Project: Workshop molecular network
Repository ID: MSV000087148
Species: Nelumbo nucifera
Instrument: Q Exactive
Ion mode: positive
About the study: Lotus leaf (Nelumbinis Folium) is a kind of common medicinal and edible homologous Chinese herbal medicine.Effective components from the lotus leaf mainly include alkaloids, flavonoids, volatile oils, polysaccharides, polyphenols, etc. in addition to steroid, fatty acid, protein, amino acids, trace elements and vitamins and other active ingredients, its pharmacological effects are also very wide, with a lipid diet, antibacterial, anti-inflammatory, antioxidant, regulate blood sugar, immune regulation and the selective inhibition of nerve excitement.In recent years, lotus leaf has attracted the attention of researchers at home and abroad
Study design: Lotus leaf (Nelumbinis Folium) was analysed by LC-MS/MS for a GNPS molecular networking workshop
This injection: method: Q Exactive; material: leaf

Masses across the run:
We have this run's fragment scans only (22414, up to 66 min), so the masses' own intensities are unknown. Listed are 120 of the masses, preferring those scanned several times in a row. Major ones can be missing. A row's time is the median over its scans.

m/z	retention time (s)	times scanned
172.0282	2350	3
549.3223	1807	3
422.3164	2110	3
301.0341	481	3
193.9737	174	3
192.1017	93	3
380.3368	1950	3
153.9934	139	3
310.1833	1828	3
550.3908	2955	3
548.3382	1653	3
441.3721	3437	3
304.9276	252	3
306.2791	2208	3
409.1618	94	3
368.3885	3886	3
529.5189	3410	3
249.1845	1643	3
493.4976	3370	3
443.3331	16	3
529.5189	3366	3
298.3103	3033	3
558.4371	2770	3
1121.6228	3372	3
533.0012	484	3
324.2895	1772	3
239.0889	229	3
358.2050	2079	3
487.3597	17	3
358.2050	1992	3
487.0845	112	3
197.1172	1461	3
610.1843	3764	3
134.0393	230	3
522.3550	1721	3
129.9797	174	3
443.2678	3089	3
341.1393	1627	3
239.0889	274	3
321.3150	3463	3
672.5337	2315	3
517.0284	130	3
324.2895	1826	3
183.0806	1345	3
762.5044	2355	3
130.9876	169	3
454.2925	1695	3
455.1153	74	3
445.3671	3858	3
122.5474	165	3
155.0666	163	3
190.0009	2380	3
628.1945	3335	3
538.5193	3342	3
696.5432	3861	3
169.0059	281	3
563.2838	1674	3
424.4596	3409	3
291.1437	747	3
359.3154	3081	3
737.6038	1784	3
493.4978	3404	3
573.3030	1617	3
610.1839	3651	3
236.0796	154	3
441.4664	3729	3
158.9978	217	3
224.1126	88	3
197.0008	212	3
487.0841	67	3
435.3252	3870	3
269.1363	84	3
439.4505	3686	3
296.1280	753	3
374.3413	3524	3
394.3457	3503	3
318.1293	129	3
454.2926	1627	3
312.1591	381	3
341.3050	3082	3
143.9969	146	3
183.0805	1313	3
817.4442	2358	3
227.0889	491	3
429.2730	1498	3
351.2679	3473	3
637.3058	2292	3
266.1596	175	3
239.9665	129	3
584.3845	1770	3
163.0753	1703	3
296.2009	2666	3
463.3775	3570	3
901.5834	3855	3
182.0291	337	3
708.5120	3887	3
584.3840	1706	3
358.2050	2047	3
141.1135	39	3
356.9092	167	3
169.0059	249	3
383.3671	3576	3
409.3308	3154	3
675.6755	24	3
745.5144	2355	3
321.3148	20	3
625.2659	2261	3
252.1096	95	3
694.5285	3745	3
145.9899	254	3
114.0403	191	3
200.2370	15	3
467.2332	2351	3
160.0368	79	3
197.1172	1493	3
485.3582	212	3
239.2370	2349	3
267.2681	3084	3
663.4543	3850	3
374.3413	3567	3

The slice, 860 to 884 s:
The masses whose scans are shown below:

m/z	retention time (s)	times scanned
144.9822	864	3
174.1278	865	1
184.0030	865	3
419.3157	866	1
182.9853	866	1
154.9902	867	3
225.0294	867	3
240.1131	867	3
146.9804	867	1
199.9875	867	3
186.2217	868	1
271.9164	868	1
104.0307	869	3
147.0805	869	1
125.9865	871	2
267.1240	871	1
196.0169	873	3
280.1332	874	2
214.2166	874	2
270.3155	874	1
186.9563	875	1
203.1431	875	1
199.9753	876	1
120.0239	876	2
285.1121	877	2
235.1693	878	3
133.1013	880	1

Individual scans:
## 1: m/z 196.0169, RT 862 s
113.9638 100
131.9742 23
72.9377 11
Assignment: Likely inorganic or metal-containing ion. Estimated probability 0.80.

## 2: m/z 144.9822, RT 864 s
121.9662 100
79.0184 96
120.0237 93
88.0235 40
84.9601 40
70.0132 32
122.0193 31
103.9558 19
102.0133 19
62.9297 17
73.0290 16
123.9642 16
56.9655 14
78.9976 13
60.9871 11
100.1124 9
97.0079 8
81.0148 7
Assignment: Neutral losses: C2H4O2 to 84.9601.

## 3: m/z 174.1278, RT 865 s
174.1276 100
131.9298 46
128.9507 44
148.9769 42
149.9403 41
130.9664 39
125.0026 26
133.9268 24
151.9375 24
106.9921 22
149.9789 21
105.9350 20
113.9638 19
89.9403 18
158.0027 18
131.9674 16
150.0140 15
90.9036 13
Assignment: Tentative composition C12H16N+. The call may need more than this one scan. Some main peaks are unassigned, so the spectrum may be mixed.

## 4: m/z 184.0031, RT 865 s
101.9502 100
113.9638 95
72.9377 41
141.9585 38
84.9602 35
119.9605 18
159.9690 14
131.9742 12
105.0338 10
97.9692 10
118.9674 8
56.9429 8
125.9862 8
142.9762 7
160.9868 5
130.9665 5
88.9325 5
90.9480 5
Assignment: Likely inorganic or metal-containing ion. Estimated probability 0.80.

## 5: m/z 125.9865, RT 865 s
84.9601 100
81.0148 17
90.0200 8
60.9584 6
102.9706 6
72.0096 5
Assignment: Likely inorganic or metal-containing ion. A better scan would help confirm this. Estimated probability 0.78.

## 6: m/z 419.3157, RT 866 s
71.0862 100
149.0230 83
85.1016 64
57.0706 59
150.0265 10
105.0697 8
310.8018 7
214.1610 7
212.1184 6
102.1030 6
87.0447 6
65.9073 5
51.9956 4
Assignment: Likely formula C26H42O4 ([M+H]+, ion C26H43O4+). Estimated probability 0.97. Likely class: Benzene and substituted derivatives.
Assigned peaks:
  149.0230 = C8H5O3+
  105.0697 = C8H9+
  87.0447 = C4H7O2+
  85.1016 = C6H13+
  71.0862 = C5H11+
  57.0706 = C4H9+

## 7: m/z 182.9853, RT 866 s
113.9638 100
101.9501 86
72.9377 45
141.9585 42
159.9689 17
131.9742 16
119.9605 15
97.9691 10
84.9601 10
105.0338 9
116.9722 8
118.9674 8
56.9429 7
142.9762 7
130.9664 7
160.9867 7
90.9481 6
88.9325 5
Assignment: Likely inorganic or metal-containing ion. Estimated probability 0.80.

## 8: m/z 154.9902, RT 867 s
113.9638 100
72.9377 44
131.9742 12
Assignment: Likely inorganic or metal-containing ion. Estimated probability 0.80.

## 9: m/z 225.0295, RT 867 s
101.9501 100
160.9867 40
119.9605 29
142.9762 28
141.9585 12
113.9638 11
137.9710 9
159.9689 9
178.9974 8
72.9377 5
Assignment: Likely inorganic or metal-containing ion. Estimated probability 0.80.

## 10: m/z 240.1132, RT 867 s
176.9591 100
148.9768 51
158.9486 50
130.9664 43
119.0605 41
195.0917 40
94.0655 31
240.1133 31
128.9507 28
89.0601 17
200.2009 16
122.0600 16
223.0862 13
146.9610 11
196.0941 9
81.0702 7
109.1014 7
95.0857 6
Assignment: Neutral losses: NH3 to 223.0862, CH3NO to 195.0917. By mass alone: 122.0600 C7H8NO+, 119.0605 C7H7N2+, 109.1014 C8H13+, 95.0857 C7H11+, 94.0655 C6H8N+, 89.0601 C4H9O2+, 81.0702 C6H9+. Commonly read as 89.0601 (polyethylene glycol unit), though other structures fit.

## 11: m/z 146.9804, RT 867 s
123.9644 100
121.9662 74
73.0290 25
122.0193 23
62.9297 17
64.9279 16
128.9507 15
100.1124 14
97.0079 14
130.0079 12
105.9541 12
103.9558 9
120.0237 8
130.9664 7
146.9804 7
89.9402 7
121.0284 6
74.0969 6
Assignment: Not annotated.

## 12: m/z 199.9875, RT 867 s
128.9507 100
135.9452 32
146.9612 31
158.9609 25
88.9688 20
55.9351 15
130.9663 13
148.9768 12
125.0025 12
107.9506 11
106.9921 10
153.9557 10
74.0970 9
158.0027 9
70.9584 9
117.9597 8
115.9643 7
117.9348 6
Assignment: Likely inorganic or metal-containing ion. Estimated probability 0.80.

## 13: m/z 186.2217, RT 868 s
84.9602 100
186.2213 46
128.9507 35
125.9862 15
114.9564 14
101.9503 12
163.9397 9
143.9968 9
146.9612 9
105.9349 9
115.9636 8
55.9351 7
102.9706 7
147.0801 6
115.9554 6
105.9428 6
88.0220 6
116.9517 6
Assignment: Likely inorganic or metal-containing ion. Estimated probability 0.80.

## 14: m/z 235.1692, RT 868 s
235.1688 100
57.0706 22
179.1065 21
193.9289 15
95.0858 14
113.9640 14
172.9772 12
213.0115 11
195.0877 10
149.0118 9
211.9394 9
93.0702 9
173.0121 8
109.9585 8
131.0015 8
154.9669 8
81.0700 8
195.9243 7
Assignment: Composition C15H23O2+; not identified further.

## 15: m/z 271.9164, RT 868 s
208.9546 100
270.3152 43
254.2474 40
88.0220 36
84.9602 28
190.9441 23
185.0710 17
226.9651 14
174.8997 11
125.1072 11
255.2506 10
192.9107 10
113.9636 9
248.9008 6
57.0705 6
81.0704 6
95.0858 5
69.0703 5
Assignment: Likely inorganic or metal-containing ion. Estimated probability 0.80.

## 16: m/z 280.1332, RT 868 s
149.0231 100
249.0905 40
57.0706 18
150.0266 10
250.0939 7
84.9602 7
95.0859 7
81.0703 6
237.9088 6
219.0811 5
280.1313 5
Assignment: Composition C18H18NO2+; not identified further. A better scan would help confirm this. Some main peaks are unassigned, so the spectrum may be mixed.

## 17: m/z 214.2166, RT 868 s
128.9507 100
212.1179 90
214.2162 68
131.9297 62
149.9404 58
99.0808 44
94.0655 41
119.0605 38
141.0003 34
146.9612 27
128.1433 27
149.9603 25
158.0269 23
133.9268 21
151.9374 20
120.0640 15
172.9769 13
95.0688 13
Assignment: Tentative composition C13H28NO+. Some main peaks are unassigned, so the spectrum may be mixed.

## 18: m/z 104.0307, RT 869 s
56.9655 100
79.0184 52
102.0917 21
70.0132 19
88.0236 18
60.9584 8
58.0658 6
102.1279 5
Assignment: No annotation.

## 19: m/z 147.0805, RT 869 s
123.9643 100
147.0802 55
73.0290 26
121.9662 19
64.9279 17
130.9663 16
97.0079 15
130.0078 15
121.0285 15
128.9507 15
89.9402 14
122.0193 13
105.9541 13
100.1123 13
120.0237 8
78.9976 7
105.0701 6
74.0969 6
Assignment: Tentative composition C10H11O+. The call may need more than this one scan. Some main peaks are unassigned, so the spectrum may be mixed.

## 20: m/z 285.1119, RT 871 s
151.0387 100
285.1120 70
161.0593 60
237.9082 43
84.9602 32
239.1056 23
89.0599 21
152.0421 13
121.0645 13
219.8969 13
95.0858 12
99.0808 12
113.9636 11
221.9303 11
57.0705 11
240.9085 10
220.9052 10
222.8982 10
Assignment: Likely formula C17H16O4 ([M+H]+, ion C17H17O4+). Estimated probability 0.98.
Assigned peaks:
  285.1120 = C17H17O4+ precursor
  161.0593 = C10H9O2+
  151.0387 = C8H7O3+
  121.0645 = C8H9O+
  99.0808 = C6H11O+
  95.0858 = C7H11+
  57.0705 = C4H9+

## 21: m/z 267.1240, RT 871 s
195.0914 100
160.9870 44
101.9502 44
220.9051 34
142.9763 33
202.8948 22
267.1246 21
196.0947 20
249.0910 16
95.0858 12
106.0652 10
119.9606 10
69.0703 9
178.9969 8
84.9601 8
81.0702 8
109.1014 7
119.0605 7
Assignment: By mass alone: 119.0605 C7H7N2+, 109.1014 C8H13+, 106.0652 C7H8N+, 95.0858 C7H11+, 81.0702 C6H9+, 69.0703 C5H9+.

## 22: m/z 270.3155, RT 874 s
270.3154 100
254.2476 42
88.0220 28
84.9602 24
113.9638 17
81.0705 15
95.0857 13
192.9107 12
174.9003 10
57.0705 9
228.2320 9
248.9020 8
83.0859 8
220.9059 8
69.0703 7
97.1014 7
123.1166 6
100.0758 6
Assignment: Tentative composition C18H40N+.

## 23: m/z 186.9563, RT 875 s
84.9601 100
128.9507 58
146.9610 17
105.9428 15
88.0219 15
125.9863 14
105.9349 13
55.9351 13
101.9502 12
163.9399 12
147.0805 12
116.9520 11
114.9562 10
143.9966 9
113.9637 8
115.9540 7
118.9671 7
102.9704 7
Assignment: Likely inorganic or metal-containing ion. Estimated probability 0.65.

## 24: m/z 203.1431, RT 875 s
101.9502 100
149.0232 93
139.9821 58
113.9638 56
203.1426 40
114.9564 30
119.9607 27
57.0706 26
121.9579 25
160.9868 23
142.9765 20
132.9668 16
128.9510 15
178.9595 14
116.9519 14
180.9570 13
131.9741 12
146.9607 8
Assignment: Tentative composition C14H19O+. Possibly formed in the source. Some main peaks are unassigned, so the spectrum may be mixed.

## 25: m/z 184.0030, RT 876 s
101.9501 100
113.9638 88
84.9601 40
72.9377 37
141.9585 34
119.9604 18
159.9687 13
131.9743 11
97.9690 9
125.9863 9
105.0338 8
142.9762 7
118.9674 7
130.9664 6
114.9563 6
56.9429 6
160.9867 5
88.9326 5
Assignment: Likely inorganic or metal-containing ion. Estimated probability 0.80.

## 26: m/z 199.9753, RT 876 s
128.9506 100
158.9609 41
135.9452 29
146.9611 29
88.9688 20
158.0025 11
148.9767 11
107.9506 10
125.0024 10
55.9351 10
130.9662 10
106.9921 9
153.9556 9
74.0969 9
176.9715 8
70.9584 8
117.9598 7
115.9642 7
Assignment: Likely inorganic or metal-containing ion. Estimated probability 0.80.

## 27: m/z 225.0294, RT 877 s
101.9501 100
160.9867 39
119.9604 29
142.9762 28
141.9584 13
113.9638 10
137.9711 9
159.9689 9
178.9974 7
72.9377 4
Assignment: Likely inorganic or metal-containing ion. Estimated probability 0.80.

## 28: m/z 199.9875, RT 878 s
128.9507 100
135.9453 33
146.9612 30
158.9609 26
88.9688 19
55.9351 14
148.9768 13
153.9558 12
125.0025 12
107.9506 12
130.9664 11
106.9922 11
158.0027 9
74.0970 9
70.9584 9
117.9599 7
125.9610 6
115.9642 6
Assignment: Likely inorganic or metal-containing ion. Estimated probability 0.80.

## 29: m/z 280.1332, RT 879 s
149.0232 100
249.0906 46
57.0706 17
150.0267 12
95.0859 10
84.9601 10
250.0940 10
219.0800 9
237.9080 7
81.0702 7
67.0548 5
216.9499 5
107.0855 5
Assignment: Composition C18H18NO2+; not identified further. Some main peaks are unassigned, so the spectrum may be mixed.

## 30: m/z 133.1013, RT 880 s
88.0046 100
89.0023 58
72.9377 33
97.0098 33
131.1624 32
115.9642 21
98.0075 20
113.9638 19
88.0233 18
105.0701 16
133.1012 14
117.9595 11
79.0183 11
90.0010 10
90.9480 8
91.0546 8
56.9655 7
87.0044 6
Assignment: Tentative composition C10H13+. The call may need more than this one scan. Some main peaks are unassigned, so the spectrum may be mixed.

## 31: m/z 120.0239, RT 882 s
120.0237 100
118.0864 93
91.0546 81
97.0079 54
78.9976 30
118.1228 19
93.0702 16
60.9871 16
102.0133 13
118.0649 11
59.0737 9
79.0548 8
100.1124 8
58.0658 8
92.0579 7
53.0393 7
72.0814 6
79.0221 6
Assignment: Neutral losses: H2O to 102.0133.

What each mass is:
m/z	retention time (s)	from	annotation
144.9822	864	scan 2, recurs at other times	unassigned (perhaps background, or a peak's tail)
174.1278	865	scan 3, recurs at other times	tentatively C12H16N+ (the spectrum may be mixed) (perhaps background, or a peak's tail)
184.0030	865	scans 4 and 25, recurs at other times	probably an inorganic or metal-containing ion (perhaps background, or a peak's tail)
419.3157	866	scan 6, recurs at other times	probably C26H42O4 [M+H]+ (perhaps background, or a peak's tail)
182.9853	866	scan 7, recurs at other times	probably an inorganic or metal-containing ion (perhaps background, or a peak's tail)
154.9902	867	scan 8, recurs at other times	probably an inorganic or metal-containing ion (perhaps background, or a peak's tail)
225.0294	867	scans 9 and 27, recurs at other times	probably an inorganic or metal-containing ion (perhaps background, or a peak's tail)
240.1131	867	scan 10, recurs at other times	unassigned (perhaps background, or a peak's tail)
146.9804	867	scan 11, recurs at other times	unassigned (perhaps background, or a peak's tail)
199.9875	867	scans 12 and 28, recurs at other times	probably an inorganic or metal-containing ion (perhaps background, or a peak's tail)
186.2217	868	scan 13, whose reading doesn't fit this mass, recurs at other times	unassigned (perhaps background, or a peak's tail)
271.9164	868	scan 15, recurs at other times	probably an inorganic or metal-containing ion (perhaps background, or a peak's tail)
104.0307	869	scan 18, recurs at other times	unassigned (perhaps background, or a peak's tail)
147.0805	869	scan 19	tentatively C10H11O+ (the spectrum may be mixed)
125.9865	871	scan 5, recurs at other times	probably an inorganic or metal-containing ion (perhaps background, or a peak's tail)
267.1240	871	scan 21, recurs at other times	unassigned (perhaps background, or a peak's tail)
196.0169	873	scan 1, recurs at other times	probably an inorganic or metal-containing ion (perhaps background, or a peak's tail)
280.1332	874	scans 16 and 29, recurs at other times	probably C18H18NO2+ (the spectrum may be mixed) (perhaps background, or a peak's tail)
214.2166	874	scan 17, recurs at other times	tentatively C13H28NO+ (the spectrum may be mixed) (perhaps background, or a peak's tail)
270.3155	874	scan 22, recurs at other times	tentatively C18H40N+ (perhaps background, or a peak's tail)
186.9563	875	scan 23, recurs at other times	probably an inorganic or metal-containing ion (perhaps background, or a peak's tail)
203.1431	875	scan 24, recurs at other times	tentatively C14H19O+ (the spectrum may be mixed) (perhaps background, or a peak's tail)
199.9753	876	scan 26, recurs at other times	probably an inorganic or metal-containing ion (perhaps background, or a peak's tail)
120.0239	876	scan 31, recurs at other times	unassigned (perhaps background, or a peak's tail)
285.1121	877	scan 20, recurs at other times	probably C17H16O4 [M+H]+ (perhaps background, or a peak's tail)
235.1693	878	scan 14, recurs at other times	probably C15H23O2+ (perhaps background, or a peak's tail)
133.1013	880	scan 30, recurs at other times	tentatively C10H13+ (the spectrum may be mixed) (perhaps background, or a peak's tail)